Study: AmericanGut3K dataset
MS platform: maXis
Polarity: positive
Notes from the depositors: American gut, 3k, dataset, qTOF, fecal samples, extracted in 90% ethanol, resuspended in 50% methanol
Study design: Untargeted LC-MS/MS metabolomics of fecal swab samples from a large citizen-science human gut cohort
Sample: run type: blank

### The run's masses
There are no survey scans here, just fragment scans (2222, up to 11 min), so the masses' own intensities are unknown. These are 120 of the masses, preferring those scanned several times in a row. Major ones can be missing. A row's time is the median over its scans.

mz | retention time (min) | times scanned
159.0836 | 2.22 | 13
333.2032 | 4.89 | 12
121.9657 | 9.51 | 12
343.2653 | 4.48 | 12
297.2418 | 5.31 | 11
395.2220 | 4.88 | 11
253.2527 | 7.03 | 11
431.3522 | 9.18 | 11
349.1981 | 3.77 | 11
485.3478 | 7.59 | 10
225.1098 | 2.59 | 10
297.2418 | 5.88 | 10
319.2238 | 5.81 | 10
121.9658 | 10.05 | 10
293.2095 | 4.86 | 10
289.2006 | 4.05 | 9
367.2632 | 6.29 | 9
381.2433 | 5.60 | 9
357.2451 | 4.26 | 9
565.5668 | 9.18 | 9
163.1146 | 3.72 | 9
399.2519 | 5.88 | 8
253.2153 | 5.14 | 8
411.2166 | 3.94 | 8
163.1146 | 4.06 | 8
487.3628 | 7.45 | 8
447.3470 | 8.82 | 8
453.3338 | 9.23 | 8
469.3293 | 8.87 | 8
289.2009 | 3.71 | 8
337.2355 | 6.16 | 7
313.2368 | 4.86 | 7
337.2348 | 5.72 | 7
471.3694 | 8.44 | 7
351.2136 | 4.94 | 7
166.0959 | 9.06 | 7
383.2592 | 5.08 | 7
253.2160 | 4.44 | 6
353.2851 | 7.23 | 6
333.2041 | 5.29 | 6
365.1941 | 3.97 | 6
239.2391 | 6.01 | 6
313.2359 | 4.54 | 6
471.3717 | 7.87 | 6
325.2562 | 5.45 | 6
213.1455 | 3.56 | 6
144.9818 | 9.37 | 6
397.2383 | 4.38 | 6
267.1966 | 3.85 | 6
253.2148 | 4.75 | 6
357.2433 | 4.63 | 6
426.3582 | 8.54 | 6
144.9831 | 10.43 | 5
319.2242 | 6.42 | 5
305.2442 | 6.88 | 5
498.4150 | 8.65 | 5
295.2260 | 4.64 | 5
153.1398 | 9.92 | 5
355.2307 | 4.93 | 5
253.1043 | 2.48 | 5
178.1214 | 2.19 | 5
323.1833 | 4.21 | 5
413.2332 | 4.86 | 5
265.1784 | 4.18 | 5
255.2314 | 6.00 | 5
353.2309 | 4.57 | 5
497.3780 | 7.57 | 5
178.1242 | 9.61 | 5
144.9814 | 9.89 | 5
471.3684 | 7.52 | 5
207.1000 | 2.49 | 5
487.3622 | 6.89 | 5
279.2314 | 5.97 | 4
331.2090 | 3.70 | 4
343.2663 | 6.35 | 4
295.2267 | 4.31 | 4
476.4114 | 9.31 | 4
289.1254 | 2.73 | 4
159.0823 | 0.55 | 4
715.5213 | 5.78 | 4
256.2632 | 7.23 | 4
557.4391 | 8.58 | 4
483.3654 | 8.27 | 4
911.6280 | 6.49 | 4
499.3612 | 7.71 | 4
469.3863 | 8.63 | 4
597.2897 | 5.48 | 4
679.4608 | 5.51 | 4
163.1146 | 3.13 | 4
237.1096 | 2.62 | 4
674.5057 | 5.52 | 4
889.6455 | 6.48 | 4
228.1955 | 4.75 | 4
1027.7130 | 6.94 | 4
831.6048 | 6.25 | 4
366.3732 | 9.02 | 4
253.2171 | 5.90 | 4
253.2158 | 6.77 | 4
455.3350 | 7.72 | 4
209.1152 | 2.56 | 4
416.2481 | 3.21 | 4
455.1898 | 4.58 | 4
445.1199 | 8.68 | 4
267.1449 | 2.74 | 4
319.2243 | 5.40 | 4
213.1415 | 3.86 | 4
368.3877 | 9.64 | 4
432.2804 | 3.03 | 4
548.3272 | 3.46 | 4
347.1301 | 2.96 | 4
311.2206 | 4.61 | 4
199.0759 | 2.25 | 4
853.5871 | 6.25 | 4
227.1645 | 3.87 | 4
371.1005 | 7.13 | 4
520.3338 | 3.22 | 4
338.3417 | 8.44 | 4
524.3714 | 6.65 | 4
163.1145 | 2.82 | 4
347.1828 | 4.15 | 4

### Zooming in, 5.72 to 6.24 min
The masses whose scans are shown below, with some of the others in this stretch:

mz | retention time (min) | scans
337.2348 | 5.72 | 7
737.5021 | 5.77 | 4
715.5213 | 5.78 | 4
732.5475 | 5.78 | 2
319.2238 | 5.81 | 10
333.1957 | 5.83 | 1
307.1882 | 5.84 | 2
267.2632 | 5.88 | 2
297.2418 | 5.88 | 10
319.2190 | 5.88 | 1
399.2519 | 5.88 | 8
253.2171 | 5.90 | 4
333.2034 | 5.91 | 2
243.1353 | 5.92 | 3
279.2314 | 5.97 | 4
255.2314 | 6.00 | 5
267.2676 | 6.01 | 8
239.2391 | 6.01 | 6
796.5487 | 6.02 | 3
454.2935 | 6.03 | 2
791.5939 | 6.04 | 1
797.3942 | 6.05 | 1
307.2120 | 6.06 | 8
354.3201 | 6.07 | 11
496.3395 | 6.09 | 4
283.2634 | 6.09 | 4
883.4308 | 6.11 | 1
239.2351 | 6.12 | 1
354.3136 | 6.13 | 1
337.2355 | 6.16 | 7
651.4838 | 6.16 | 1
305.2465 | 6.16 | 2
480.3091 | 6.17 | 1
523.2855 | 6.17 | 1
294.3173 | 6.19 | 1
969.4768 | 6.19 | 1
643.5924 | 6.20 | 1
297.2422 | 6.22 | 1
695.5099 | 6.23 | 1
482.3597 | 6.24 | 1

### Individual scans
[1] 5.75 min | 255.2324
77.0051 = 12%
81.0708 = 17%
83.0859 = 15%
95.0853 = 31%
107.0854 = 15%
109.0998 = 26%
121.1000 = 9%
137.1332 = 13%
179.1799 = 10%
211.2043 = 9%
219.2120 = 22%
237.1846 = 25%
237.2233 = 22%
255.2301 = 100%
The ion is C16H31O2+. A better scan would help confirm this.

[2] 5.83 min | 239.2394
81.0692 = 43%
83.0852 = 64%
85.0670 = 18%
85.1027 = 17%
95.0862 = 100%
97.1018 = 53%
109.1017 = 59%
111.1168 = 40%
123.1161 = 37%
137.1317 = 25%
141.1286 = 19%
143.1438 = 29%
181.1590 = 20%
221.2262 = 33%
Small ions: 143.1438 C9H19O+, 109.1017 C8H13+, 97.1018 C7H13+, 95.0862 C7H11+.

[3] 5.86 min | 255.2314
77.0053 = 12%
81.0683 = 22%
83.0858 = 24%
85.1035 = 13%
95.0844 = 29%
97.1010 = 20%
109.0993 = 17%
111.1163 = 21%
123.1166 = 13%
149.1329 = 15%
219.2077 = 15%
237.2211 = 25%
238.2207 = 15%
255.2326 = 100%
The ion is C16H31O2+.

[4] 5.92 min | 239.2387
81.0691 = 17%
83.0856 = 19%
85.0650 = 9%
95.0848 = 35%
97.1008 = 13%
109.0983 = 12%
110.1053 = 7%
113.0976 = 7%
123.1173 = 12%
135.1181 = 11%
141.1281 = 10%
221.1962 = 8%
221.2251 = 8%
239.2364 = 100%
Small ions: 141.1281 C9H17O+, 123.1173 C9H15+, 85.0650 C5H9O+, 83.0856 C6H11+.

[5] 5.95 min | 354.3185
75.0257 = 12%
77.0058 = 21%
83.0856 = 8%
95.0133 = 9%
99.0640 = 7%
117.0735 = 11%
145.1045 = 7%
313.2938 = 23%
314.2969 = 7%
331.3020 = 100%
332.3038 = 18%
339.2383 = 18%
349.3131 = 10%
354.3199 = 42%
Small ions: 95.0133 C5H3O2+, 83.0856 C6H11+.

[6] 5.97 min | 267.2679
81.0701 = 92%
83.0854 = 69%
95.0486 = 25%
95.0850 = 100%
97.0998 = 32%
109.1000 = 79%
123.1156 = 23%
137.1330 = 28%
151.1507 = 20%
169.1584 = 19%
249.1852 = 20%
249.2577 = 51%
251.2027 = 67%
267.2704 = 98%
Neutral losses: H2O to 249.2577. Formula candidates: C18H35O+ 0.96. Assuming C18H35O+: fragment formulas: 249.2577 C18H33+, 169.1584 C11H21O+, 137.1330 C10H17+, 123.1156 C9H15+, 109.1000 C8H13+, 95.0850 C7H11+, 83.0854 C6H11+, 81.0701 C6H9+.

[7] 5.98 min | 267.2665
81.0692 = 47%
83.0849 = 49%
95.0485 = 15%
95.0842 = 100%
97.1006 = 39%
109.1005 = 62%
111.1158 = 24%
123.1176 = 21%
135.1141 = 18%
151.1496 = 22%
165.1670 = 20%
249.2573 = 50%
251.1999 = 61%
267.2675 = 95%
The ion is C18H35O+. (p = 1.00).
Peak formulas, by exact mass:
  81.0692 C6H9+
  83.0849 C6H11+
  97.1006 C7H13+
  109.1005 C8H13+
  111.1158 C8H15+
  123.1176 C9H15+
  249.2573 C18H33+ (H2O lost)
  267.2675 C18H35O+ (precursor)

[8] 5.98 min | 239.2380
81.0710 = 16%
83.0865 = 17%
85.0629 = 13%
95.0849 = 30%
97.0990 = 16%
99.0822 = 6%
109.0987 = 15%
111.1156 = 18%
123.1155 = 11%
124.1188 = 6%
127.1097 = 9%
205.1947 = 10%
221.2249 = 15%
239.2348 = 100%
Ion formula probably C16H31O+.

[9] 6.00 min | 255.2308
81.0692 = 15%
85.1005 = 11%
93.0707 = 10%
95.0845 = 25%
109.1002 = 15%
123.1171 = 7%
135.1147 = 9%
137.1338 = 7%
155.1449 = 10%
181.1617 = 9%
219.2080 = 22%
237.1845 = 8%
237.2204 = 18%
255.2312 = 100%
C16H31O2+; most likely C16H30O2 as [M+H]+. No structure assigned.

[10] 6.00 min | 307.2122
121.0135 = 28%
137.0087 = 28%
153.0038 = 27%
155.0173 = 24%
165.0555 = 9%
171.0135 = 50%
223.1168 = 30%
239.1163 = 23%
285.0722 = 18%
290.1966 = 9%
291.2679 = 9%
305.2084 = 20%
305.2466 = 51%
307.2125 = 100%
Unknown.

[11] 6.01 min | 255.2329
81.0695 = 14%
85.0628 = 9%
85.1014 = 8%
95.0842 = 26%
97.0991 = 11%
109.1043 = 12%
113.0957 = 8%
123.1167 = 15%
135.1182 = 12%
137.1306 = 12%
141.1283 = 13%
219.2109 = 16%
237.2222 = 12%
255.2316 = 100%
The ion is C16H31O2+. A better scan would help confirm this.

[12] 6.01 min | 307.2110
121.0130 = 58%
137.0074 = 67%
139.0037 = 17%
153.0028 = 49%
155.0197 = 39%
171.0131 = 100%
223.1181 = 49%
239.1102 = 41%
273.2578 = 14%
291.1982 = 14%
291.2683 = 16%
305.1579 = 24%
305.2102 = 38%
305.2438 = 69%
Not annotated.

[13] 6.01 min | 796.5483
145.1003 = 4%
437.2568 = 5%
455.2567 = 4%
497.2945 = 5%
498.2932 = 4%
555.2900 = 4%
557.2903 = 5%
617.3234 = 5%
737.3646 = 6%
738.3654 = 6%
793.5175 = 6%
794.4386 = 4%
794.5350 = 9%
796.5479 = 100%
Ion formula probably C42H80NNaO9P+. Another ion of the same compound would help confirm this.

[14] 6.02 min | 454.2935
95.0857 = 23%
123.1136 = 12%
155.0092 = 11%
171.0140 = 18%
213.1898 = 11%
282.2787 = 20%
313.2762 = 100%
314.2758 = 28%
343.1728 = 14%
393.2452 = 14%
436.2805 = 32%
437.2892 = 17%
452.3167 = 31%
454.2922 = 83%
The ion is C21H45NO7P+.

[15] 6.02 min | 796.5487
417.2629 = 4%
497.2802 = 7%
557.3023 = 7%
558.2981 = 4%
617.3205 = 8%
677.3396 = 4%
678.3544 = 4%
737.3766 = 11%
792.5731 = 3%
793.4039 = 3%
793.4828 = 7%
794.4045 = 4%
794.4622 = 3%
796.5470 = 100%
Ion formula probably C42H80NNaO9P+. Another ion of the same compound would help confirm this.

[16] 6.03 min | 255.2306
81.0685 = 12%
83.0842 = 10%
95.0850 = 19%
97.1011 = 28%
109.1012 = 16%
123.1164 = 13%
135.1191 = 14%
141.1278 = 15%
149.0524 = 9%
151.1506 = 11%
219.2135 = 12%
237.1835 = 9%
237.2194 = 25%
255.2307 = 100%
The ion is C16H31O2+.

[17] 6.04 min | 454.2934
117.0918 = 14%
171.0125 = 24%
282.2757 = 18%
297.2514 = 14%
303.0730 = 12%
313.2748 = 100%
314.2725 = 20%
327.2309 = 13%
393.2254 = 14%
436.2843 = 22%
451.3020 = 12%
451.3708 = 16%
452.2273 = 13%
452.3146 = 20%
lysophosphatidylethanolamine; LPE 16:0; C21H44NO7P; [M+H]+.
Peak formulas, by exact mass:
  313.2748 C19H37O3+

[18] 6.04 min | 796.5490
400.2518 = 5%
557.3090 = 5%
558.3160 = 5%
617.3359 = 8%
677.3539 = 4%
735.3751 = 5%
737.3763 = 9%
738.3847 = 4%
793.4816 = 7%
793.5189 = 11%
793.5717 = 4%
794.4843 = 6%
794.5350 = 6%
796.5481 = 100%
Ion formula probably C42H80NNaO9P+. Another ion of the same compound would help confirm this.

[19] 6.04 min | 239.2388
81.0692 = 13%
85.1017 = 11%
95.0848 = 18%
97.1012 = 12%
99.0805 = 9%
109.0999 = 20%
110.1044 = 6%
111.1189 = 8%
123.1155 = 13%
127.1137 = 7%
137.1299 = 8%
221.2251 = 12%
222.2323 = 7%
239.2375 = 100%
Small ions: 99.0805 C6H11O+, 97.1012 C7H13+, 85.1017 C6H13+.

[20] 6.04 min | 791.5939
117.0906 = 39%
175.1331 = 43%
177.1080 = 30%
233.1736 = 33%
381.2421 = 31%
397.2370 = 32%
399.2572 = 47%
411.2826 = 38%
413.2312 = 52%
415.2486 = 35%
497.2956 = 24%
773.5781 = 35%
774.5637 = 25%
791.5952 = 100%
Tentatively the lipid PC 34:2;O (C42H80NO9P, [M+NH4]+). A better scan would help confirm this. (p = 0.62).
Peak formulas, by exact mass:
  117.0906 C6H13O2+
  175.1331 C9H19O3+
  233.1736 C12H25O4+
  497.2956 C22H46N2O8P+
  773.5781 C42H82N2O8P+ (H2O lost)
  774.5637 C42H81NO9P+ (NH3 lost)
  791.5952 C42H84N2O9P+ (precursor)

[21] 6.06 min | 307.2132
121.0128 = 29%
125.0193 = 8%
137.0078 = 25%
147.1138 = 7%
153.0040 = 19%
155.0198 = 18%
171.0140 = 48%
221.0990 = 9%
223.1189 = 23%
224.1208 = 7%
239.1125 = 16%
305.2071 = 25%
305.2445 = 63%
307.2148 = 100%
Unassigned.

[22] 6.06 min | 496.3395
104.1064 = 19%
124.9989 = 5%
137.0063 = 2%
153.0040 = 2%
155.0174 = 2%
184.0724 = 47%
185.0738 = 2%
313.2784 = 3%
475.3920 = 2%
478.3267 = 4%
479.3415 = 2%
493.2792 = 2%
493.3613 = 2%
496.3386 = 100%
Fragments are those of a lysophosphatidylcholine. Mass fits LPC 16:0, C24H50NO7P, as [M+H]+.
Peak formulas, by exact mass:
  104.1064 C5H14NO+
  124.9989 C2H6O4P+
  184.0724 C5H15NO4P+
  478.3267 C24H49NO6P+ (H2O lost)
  496.3386 C24H51NO7P+ (precursor)

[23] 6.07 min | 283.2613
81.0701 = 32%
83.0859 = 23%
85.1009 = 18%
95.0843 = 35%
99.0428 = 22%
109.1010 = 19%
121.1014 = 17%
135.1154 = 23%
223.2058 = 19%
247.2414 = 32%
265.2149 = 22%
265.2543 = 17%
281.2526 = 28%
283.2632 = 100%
Ion formula probably C18H35O2+.

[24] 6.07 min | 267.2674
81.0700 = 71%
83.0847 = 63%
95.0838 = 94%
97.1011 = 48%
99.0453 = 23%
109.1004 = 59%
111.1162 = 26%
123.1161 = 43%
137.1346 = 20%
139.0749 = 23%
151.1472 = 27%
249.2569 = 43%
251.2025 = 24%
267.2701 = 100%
Neutral losses: H2O to 249.2569. Small ions: 151.1472 C11H19+, 123.1161 C9H15+, 111.1162 C8H15+, 109.1004 C8H13+, 97.1011 C7H13+, 83.0847 C6H11+, 81.0700 C6H9+.

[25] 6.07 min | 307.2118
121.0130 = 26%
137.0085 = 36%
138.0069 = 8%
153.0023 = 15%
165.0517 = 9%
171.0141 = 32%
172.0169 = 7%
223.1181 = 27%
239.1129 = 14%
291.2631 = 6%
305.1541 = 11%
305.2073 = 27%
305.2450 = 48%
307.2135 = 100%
Unknown.

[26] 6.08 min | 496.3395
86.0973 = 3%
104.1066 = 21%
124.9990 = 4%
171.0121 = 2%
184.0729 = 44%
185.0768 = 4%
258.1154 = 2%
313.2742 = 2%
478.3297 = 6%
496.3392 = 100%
Lipid: LPC 16:0 (C24H50NO7P, [M+H]+).
Peak formulas, by exact mass:
  104.1066 C5H14NO+
  124.9990 C2H6O4P+
  184.0729 C5H15NO4P+
  478.3297 C24H49NO6P+ (H2O lost)
  496.3392 C24H51NO7P+ (precursor)

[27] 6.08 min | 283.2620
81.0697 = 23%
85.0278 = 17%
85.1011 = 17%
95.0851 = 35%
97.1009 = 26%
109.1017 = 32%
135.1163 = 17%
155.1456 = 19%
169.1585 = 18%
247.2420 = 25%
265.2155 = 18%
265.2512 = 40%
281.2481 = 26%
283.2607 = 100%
The ion is C18H35O2+. A better scan would help confirm this. (p = 0.93).
Peak formulas, by exact mass:
  81.0697 C6H9+
  85.0278 C4H5O2+
  85.1011 C6H13+
  95.0851 C7H11+
  97.1009 C7H13+
  109.1017 C8H13+
  135.1163 C10H15+
  169.1585 C11H21O+
  247.2420 C18H31+ (2 H2O lost)
  265.2512 C18H33O+ (H2O lost)
  283.2607 C18H35O2+ (precursor)

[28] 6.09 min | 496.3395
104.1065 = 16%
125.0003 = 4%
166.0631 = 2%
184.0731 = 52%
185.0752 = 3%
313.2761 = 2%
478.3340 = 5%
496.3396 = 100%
Level 3: LPC 16:0 | C24H50NO7P | [M+H]+.
Peak formulas, by exact mass:
  104.1065 C5H14NO+
  125.0003 C2H6O4P+
  184.0731 C5H15NO4P+
  496.3396 C24H51NO7P+ (precursor)

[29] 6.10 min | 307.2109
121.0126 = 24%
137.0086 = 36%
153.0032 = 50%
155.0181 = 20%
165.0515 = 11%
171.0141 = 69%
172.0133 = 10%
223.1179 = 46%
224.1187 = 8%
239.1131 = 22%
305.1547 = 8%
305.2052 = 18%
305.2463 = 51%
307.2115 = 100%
Unknown.

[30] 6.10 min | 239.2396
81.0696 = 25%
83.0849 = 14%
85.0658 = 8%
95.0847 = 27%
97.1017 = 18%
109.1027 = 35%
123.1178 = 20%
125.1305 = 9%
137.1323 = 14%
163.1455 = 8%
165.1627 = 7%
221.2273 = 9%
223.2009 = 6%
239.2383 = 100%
No confident match or formula.

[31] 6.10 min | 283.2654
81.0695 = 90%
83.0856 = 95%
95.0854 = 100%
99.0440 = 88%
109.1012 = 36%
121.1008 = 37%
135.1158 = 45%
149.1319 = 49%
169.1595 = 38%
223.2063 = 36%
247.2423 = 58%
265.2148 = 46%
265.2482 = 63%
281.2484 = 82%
The ion is C18H35O2+. (p = 0.95).
Peak formulas, by exact mass:
  81.0695 C6H9+
  83.0856 C6H11+
  95.0854 C7H11+
  99.0440 C5H7O2+
  109.1012 C8H13+
  121.1008 C9H13+
  135.1158 C10H15+
  149.1319 C11H17+
  223.2063 C15H27O+ (C3H8O lost)
  247.2423 C18H31+ (2 H2O lost)

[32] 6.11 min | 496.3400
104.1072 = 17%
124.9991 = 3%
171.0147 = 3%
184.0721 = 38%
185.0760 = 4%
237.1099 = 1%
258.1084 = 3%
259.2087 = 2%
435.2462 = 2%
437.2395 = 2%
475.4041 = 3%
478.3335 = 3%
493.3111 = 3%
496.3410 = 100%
Lipid: LPC 16:0 (C24H50NO7P, [M+H]+).
Peak formulas, by exact mass:
  104.1072 C5H14NO+
  124.9991 C2H6O4P+
  184.0721 C5H15NO4P+
  258.1084 C8H21NO6P+
  496.3410 C24H51NO7P+ (precursor)

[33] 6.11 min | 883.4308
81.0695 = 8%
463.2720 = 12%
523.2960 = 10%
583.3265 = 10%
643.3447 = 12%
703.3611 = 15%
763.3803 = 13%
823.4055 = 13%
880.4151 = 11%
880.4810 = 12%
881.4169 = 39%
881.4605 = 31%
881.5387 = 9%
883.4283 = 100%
Neutral losses: C2H4O2 to 823.4055. Small ions: 81.0695 C6H9+.

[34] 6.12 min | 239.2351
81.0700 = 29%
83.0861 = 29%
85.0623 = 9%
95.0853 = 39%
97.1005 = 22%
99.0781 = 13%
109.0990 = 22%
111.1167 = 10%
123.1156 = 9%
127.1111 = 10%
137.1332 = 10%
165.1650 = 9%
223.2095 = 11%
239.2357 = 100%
Ion formula probably C16H31O+. A better scan would help confirm this. (p = 0.86).
Peak formulas, by exact mass:
  81.0700 C6H9+
  83.0861 C6H11+
  95.0853 C7H11+
  97.1005 C7H13+
  111.1167 C8H15+
  123.1156 C9H15+
  127.1111 C8H15O+
  137.1332 C10H17+
  239.2357 C16H31O+ (precursor)

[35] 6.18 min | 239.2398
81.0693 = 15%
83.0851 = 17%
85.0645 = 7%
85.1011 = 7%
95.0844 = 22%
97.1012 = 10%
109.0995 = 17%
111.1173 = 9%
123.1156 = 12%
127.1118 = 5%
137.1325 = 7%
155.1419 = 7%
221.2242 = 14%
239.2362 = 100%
No confident match or formula.

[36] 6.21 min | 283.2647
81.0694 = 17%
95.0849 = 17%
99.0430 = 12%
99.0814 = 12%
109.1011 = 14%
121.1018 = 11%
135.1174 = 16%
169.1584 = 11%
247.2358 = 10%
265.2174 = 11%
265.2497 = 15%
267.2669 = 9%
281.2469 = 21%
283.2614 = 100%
Ion formula probably C18H35O2+.

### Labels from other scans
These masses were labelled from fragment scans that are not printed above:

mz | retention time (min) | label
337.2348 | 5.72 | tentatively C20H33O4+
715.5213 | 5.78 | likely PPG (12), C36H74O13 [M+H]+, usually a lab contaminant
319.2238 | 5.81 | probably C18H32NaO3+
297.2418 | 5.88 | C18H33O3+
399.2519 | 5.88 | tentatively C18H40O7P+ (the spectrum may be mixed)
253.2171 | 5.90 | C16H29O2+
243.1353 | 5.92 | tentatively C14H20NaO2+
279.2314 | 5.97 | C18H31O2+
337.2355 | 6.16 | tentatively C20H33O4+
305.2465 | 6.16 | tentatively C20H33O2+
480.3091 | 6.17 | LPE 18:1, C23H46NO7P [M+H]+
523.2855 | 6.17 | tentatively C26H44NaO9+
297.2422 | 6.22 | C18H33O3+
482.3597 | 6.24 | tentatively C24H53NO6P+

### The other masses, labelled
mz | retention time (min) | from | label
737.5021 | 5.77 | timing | probably [M+Na]+ of the molecule that gives 715.5213 (likely PPG (12)), usually a lab contaminant
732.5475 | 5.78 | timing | probably [M+NH4]+ of the molecule that gives 715.5213 (likely PPG (12)), usually a lab contaminant
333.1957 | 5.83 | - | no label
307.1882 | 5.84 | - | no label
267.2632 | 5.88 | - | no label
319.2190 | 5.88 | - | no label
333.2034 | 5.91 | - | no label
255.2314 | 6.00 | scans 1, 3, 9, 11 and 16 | probably C16H30O2 [M+H]+
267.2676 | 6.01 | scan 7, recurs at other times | C18H35O+ (perhaps background, or a peak's tail)
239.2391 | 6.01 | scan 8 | tentatively C16H31O+
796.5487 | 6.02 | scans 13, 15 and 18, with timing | probably [M+Na]+ of the molecule that gives 791.5939 (tentatively PC 34:2;O)
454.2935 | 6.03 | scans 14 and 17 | LPE 16:0, C21H44NO7P [M+H]+
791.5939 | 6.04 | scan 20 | tentatively PC 34:2;O, C42H80NO9P [M+NH4]+
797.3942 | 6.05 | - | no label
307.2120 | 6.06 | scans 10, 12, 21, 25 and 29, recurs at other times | no label (perhaps background, or a peak's tail)
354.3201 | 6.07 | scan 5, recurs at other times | no label (perhaps background, or a peak's tail)
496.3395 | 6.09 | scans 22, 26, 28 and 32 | LPC 16:0, C24H50NO7P [M+H]+
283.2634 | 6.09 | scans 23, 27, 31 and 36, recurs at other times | tentatively C18H35O2+ (perhaps background, or a peak's tail)
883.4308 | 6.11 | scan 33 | no label
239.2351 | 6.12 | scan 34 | tentatively C16H31O+
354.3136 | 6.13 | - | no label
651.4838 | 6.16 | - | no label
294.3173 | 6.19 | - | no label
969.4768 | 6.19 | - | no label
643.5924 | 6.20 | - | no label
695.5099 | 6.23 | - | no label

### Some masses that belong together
- At 5.78 min, 3 masses probably come from one molecule, likely PPG (12) (C36H74O13), usually a lab contaminant: 715.5213 [M+H]+, 737.5021 [M+Na]+ and 732.5475 [M+NH4]+.
- At 6.04 min, 2 masses probably come from one molecule, tentatively PC 34:2;O (C42H80NO9P): 791.5939 [M+NH4]+ and 796.5487 [M+Na]+.